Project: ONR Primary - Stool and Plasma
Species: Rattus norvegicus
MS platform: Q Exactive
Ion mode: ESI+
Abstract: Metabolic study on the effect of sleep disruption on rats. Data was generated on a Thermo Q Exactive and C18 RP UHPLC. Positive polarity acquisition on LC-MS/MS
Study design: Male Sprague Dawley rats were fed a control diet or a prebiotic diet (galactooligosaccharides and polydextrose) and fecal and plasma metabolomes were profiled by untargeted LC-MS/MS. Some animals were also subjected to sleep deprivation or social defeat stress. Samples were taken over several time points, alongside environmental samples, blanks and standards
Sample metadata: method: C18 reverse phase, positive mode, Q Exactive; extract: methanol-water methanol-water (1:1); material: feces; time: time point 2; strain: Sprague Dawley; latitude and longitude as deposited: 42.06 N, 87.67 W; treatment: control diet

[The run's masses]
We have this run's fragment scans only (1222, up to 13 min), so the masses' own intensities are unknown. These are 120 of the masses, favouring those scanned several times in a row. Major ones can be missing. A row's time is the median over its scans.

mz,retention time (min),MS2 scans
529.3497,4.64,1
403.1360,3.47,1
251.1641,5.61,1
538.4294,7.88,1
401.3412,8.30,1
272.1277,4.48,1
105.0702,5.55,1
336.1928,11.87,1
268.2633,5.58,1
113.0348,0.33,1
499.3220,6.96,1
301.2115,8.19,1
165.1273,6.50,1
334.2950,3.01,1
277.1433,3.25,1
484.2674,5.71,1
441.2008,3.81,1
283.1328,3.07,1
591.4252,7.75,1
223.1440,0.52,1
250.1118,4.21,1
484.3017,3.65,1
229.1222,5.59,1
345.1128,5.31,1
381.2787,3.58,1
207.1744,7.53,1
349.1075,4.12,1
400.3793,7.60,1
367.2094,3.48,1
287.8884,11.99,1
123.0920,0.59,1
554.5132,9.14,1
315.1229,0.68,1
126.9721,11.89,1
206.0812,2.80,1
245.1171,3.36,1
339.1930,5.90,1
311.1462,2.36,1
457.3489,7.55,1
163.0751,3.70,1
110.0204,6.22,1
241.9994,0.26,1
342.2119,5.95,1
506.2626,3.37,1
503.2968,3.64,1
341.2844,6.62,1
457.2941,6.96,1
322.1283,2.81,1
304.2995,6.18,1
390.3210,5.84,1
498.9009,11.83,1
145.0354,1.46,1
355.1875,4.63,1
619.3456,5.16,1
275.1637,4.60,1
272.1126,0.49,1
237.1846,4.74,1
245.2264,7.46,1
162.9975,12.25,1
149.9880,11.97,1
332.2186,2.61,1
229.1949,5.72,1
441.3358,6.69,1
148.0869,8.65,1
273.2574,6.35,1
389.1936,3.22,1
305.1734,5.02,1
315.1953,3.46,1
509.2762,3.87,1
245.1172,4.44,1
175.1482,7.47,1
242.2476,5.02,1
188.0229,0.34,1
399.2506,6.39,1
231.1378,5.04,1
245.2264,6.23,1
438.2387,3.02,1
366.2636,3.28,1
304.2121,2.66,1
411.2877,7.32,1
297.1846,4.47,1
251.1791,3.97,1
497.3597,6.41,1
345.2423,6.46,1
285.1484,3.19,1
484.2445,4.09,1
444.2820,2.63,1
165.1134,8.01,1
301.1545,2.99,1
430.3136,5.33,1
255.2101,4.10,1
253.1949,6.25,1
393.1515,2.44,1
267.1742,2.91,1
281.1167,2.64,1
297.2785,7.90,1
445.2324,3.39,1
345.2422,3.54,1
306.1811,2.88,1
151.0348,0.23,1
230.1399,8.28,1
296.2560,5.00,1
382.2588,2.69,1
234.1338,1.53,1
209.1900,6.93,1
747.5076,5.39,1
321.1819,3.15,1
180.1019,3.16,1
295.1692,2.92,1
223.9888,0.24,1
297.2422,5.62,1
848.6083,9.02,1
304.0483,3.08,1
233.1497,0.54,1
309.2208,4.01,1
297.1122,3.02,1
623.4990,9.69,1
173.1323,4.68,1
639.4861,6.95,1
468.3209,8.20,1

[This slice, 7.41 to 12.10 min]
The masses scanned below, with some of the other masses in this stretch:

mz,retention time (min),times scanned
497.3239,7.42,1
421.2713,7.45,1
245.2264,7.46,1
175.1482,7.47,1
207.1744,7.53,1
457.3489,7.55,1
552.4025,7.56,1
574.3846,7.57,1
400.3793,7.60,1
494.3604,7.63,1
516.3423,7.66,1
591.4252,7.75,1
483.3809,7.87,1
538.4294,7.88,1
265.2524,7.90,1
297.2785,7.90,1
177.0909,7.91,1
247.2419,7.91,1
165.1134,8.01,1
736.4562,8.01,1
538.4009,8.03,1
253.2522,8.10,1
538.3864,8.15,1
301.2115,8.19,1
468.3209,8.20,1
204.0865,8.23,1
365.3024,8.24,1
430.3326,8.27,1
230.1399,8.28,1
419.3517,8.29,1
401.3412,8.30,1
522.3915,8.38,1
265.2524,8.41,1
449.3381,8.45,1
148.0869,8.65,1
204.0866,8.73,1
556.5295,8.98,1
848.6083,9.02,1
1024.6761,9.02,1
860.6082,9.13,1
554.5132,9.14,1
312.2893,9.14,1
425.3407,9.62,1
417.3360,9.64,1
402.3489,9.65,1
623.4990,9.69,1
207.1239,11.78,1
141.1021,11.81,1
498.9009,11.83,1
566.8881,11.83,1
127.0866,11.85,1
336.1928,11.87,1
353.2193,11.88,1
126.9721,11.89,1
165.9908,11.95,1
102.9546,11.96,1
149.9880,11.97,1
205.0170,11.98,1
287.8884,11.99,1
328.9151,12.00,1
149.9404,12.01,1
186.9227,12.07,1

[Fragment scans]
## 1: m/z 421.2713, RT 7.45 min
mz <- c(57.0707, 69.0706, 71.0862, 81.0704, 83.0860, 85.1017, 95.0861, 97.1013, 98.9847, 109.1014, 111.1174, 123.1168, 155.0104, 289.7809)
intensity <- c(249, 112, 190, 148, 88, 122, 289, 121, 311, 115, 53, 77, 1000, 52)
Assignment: Best ion formula, uncertain: C21H42O6P+.
Peak assignments: 57.0707 C4H9+ | 69.0706 C5H9+ | 71.0862 C5H11+ | 81.0704 C6H9+ | 83.0860 C6H11+ | 85.1017 C6H13+ | 95.0861 C7H11+ | 97.1013 C7H13+ | 98.9847 H4O4P+ | 109.1014 C8H13+ | 111.1174 C8H15+ | 123.1168 C9H15+ | 155.0104 C3H8O5P+
Possible structures for C21H41O6P [M+H]+ (probability): CPA(18:0/0:0), CCCCCCCCCCCCCCCCCC(=O)OCC1COP(=O)(O)O1 0.41 | something else 0.59

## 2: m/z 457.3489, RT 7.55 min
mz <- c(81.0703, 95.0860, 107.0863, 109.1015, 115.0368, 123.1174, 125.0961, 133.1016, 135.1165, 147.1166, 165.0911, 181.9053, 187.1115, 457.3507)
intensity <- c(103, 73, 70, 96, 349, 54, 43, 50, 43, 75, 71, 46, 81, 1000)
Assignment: Small ions: 147.1166 C11H15+, 133.1016 C10H13+, 125.0961 C8H13O+, 123.1174 C9H15+, 109.1015 C8H13+, 107.0863 C8H11+, 95.0860 C7H11+, 81.0703 C6H9+.

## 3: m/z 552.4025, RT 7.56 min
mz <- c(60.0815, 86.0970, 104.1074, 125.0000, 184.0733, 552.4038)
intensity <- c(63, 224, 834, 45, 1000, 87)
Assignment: lysophosphatidylcholine; LPC 20:0; C28H58NO7P; [M+H]+.
Peak assignments: 60.0815 C3H10N+ | 86.0970 C5H12N+ | 104.1074 C5H14NO+ | 125.0000 C2H6O4P+ | 184.0733 C5H15NO4P+ | 552.4038 precursor

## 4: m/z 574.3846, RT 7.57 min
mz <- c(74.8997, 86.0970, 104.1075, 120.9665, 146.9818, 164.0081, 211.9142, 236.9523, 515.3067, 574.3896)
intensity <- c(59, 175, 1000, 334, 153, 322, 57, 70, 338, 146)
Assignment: Appears at about the same time as scan 3, and together they fit one molecule, C28H58NO7P, as [M+H]+ there and [M+Na]+ here. The ion is then C28H58NNaO7P+.
Peak assignments: 86.0970 C5H12N+ | 104.1075 C5H14NO+ | 146.9818 C2H5NaO4P+ | 164.0081 C2H8NNaO4P+ | 574.3896 precursor
Possible structures for C28H58NO7P [M+Na]+ (probability): CC(C)CCCCCCCCCCCCCC(C)CC(=O)OCC(O)COP(=O)([O-])OCC[N+](C)(C)C 0.06 | CCCCCCCCCCCCCCCCOC(C)(C)C(COP(=O)([O-])OCC[N+](C)(C)C)OC(C)=O 0.05 | something else 0.89

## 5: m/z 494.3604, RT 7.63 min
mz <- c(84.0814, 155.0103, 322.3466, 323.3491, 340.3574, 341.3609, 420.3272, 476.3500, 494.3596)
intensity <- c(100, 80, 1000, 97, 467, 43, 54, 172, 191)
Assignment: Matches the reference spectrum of LPE O-20:1: C25H52NO6P, ion [M+H]+.
Peak assignments: 155.0103 C3H8O5P+ | 322.3466 C22H44N+ | 340.3574 C22H46NO+ | 476.3500 C25H51NO5P+ | 494.3596 precursor

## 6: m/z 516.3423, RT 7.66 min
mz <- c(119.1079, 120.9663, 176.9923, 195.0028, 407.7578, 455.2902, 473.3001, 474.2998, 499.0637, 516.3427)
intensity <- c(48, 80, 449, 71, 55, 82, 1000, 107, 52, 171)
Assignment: Appears at about the same time as scan 5, and the two masses fit one molecule, C25H52NO6P, as [M+H]+ there and [M+Na]+ here. Probably LPE O-20:1, C25H52NO6P, as [M+Na]+.
Peak assignments: 119.1079 C6H15O2+ | 176.9923 C3H7NaO5P+ | 195.0028 C3H9NaO6P+ | 455.2902 C23H45NaO5P+ | 473.3001 C23H47NaO6P+ | 516.3427 precursor

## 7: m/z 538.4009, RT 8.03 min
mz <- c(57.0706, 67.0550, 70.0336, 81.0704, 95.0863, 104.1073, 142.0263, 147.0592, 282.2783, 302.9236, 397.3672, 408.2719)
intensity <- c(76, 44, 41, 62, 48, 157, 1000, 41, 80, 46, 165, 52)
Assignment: Tentative formulas, best first: C31H57NO4P+, score 0.11. Small ions: 104.1073 C5H14NO+, 81.0704 C6H9+. Possible markers: 104.1073 (choline).

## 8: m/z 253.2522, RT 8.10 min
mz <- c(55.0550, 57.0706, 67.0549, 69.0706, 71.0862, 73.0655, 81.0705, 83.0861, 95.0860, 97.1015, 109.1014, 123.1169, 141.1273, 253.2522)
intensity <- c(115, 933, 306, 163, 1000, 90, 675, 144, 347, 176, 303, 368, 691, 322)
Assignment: Ion formula C17H33O+; adduct and structure open. Likely class: Fatty Acyls.
Peak assignments: 55.0550 C4H7+ | 57.0706 C4H9+ | 67.0549 C5H7+ | 69.0706 C5H9+ | 71.0862 C5H11+ | 73.0655 C4H9O+ | 81.0705 C6H9+ | 83.0861 C6H11+ | 95.0860 C7H11+ | 97.1015 C7H13+ | 109.1014 C8H13+ | 123.1169 C9H15+ | 141.1273 C9H17O+ | 253.2522 precursor

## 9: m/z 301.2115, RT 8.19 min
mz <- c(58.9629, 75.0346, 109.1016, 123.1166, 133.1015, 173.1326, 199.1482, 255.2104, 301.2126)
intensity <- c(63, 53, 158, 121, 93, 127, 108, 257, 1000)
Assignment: Small ions: 123.1166 C9H15+, 109.1016 C8H13+.

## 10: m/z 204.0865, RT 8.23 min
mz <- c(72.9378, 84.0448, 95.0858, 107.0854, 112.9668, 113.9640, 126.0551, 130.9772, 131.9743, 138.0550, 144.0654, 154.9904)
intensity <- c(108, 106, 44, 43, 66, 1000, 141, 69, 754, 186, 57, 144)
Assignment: Ion formula C8H14NO5+; adduct and structure open. Some main peaks are unassigned, so the spectrum may be mixed.

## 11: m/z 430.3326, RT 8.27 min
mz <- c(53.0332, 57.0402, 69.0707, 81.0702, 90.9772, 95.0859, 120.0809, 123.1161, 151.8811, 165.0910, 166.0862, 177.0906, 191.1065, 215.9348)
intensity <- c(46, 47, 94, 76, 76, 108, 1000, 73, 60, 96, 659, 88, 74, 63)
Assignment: A weak lead: FA 18:1 amide of phenylalanine, C27H43NO3, [M+H]+.
Peak assignments: 69.0707 C5H9+ | 81.0702 C6H9+ | 95.0859 C7H11+ | 120.0809 C8H10N+ | 165.0910 C10H13O2+ | 166.0862 C9H12NO2+ | 177.0906 C11H13O2+ | 191.1065 C12H15O2+

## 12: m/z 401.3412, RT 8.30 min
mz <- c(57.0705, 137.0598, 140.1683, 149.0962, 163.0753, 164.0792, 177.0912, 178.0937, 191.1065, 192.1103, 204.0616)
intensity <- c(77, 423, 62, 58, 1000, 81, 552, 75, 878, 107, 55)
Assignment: Ion formula C27H45O2+; adduct and structure open.
Peak assignments: 57.0705 C4H9+ | 137.0598 C8H9O2+ | 149.0962 C10H13O+ | 163.0753 C10H11O2+ | 177.0912 C11H13O2+ | 191.1065 C12H15O2+

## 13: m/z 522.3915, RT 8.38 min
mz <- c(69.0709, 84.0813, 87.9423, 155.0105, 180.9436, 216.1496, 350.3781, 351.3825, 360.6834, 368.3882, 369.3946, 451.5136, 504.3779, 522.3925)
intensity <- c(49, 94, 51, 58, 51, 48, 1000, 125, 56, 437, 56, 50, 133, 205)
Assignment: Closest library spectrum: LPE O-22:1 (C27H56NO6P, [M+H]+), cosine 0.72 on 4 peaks; too weak to name it. Tentative formulas, best first: C27H57NO6P+, score 0.90. If right, neutral C27H56NO6P, [M+H]+. Assuming C27H57NO6P+: assigned product ions: 368.3882 C24H50NO+, 350.3781 C24H48N+, 155.0105 C3H8O5P+, 84.0813 C5H10N+, 69.0709 C5H9+.

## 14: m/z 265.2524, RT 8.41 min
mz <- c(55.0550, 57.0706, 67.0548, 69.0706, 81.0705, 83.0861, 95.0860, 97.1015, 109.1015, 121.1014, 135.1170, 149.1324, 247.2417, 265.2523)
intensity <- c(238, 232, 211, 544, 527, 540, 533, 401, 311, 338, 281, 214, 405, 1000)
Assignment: Lipid FA 18:1 (C18H34O2, [M+H-H2O]+), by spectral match.
Peak assignments: 55.0550 C4H7+ | 57.0706 C4H9+ | 67.0548 C5H7+ | 69.0706 C5H9+ | 81.0705 C6H9+ | 83.0861 C6H11+ | 95.0860 C7H11+ | 97.1015 C7H13+ | 109.1015 C8H13+ | 121.1014 C9H13+ | 135.1170 C10H15+ | 149.1324 C11H17+ | 247.2417 C18H31+ | 265.2523 precursor

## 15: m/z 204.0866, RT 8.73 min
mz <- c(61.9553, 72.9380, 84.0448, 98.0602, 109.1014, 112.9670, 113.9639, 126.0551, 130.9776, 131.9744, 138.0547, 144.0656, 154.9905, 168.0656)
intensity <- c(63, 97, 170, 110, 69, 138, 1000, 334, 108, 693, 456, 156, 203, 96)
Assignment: Ion formula C8H14NO5+; adduct and structure open. Some main peaks are unassigned, so the spectrum may be mixed.

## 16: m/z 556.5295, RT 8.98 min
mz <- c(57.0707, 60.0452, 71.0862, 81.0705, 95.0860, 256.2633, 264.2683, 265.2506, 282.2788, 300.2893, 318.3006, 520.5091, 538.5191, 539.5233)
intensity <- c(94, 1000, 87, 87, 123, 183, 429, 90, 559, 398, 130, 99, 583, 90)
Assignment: Probably Cer 34:0;O3, C34H69NO4, as [M+H]+.
Peak assignments: 57.0707 C4H9+ | 60.0452 C2H6NO+ | 71.0862 C5H11+ | 81.0705 C6H9+ | 95.0860 C7H11+ | 256.2633 C16H34NO+ | 264.2683 C18H34N+ | 282.2788 C18H36NO+ | 300.2893 C18H38NO2+ | 318.3006 C18H40NO3+ | 520.5091 C34H66NO2+ | 538.5191 C34H68NO3+

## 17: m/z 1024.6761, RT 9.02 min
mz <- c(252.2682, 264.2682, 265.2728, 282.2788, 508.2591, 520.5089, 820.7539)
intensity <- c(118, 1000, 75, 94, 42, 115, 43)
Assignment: C52H98NO18+; most likely C52H97NO18 as [M+H]+. No structure assigned.
Peak assignments: 252.2682 C17H34N+ | 264.2682 C18H34N+ | 282.2788 C18H36NO+
Possible structures for C52H97NO18 [M+H]+ (probability): CCCCCCCCCCCCCC=CC(O)C(COC1OC(CO)C(OC2OC(CO)C(OC3OC(CO)C(O)C(O)C3O)C(O)C2O)C(O)C1O)NC(=O)CCCCCCCCCCCCCCC 0.29 | iGb3Cer d18:1/16:0, CCCCCCCCCCCCCC=CC(O)C(COC1OC(CO)C(OC2OC(CO)C(O)C(OC3OC(CO)C(O)C(O)C3O)C2O)C(O)C1O)NC(=O)CCCCCCCCCCCCCCC 0.09 | CCCCCCCCCCCCCC=CC(O)C(COC1OC(COC2OC(COC3OC(CO)C(O)C(O)C3O)C(O)C(O)C2O)C(O)C(O)C1O)NC(=O)CCCCCCCCCCCCCCC 0.05 | something else 0.57

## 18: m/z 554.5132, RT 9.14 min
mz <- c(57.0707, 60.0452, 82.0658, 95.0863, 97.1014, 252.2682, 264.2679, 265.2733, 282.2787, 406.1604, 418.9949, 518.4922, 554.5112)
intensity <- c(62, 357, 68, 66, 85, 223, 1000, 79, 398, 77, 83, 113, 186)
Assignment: Ion formula C34H68NO4+; adduct and structure open.

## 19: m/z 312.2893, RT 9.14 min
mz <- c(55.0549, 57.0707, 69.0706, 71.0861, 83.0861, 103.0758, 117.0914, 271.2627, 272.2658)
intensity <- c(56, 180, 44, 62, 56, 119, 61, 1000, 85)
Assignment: Best ion formula, uncertain: C19H38NO2+.
Peak assignments: 55.0549 C4H7+ | 57.0707 C4H9+ | 69.0706 C5H9+ | 71.0861 C5H11+ | 83.0861 C6H11+ | 103.0758 C5H11O2+ | 117.0914 C6H13O2+ | 271.2627 C17H35O2+

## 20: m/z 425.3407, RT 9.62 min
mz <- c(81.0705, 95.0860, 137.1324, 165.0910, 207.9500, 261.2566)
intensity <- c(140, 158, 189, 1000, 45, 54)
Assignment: C29H45O2+; most likely C29H44O2 as [M+H]+. No structure assigned. Likely class: Prenol lipids.
Peak assignments: 81.0705 C6H9+ | 95.0860 C7H11+ | 137.1324 C10H17+ | 165.0910 C10H13O2+
Possible structures for C29H44O2 [M+H]+ (probability): alpha-Tocotrienol, CC(C)=CCCC(C)=CCCC(C)=CCCC1(C)CCc2c(C)c(O)c(C)c(C)c2O1 0.48 | C=C(CCC=C(C)CCC=C(C)CCC=C(C)C)CCc1c(C)c(O)c(C)c(C)c1O 0.10 | C=CC(=C(C)CCC=C(C)CCCC(C)C)C1(C)CCc2c(C)c(O)c(C)c(C)c2O1 0.04 | something else 0.38

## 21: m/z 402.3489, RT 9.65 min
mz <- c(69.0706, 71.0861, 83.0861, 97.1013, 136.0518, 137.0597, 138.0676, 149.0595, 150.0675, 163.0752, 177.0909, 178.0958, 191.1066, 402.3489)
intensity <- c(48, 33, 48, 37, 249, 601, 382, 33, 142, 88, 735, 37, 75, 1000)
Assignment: Small ions: 97.1013 C7H13+, 83.0861 C6H11+.

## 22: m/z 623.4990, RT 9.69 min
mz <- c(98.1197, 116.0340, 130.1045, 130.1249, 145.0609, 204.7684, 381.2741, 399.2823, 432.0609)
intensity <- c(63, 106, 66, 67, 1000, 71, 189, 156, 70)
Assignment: Best ion formula, uncertain: C36H67N2O6+. This ion alone may not settle the call.
Peak assignments: 116.0340 C4H6NO3+ | 145.0609 C5H9N2O3+

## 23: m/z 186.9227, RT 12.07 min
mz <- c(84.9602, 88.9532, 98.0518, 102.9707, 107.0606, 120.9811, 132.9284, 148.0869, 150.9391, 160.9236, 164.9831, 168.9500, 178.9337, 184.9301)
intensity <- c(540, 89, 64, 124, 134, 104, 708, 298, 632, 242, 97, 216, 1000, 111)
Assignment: Reads as inorganic or metal-containing ion.

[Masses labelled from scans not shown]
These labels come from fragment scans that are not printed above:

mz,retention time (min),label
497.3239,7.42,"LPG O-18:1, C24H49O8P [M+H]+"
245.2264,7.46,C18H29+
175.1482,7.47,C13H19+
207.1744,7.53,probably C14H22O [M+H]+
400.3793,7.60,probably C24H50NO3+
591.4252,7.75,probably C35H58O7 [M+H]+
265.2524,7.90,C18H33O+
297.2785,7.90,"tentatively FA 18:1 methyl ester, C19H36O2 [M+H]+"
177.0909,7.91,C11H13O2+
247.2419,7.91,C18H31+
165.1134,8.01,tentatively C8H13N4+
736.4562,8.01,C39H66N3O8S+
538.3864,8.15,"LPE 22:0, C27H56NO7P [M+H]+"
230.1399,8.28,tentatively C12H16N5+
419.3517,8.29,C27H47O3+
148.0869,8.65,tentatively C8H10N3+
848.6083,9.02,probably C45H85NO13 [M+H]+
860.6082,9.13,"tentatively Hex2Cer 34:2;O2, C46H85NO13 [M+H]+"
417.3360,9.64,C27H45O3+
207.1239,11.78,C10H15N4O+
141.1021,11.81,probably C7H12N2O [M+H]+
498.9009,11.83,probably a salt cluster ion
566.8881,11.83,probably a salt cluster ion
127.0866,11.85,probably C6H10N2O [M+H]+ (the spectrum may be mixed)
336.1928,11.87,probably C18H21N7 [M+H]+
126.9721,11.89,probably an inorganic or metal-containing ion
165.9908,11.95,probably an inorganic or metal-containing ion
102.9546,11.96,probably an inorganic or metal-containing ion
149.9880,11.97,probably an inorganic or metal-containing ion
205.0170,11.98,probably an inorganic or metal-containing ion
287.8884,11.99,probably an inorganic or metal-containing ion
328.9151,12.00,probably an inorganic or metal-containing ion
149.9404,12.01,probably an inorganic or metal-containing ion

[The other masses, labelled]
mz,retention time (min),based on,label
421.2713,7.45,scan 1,tentatively C21H42O6P+
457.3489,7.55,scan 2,unassigned
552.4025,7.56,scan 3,"LPC 20:0, C28H58NO7P [M+H]+"
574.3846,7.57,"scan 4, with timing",probably [M+Na]+ of the molecule that gives 552.4025 (LPC 20:0)
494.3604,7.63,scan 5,"putatively LPE O-20:1, C25H52NO6P [M+H]+"
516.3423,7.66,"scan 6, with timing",probably [M+Na]+ of the molecule that gives 494.3604 (putatively LPE O-20:1)
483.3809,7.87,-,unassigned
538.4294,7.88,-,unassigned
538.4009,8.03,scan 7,unassigned
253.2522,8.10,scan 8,C17H33O+
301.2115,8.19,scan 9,unassigned
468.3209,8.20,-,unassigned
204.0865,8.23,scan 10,probably C8H14NO5+ (the spectrum may be mixed)
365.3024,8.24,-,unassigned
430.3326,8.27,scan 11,"tentatively FA 18:1 amide of phenylalanine, C27H43NO3 [M+H]+"
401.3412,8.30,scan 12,C27H45O2+
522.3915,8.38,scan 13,unassigned
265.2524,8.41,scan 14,"putatively FA 18:1, C18H34O2 [M+H-H2O]+"
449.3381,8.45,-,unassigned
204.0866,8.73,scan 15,probably C8H14NO5+ (the spectrum may be mixed)
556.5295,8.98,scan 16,"likely Cer 34:0;O3, C34H69NO4 [M+H]+"
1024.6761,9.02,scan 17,probably C52H97NO18 [M+H]+
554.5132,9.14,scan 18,probably C34H68NO4+
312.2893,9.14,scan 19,tentatively C19H38NO2+
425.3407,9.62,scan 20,probably C29H44O2 [M+H]+
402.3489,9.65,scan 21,unassigned
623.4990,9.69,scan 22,tentatively C36H67N2O6+
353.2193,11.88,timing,probably [M+NH4]+ of the molecule that gives 336.1928 (C18H21N7)
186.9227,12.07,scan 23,probably an inorganic or metal-containing ion

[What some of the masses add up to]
- At 7.56 min, 2 masses probably come from one molecule, LPC 20:0 (C28H58NO7P): 552.4025 [M+H]+ and 574.3846 [M+Na]+.
- At 7.63 min, 2 masses probably come from one molecule, putatively LPE O-20:1 (C25H52NO6P): 494.3604 [M+H]+ and 516.3423 [M+Na]+.
- At 11.87 min, 2 masses probably come from one molecule, C18H21N7: 336.1928 [M+H]+ and 353.2193 [M+NH4]+.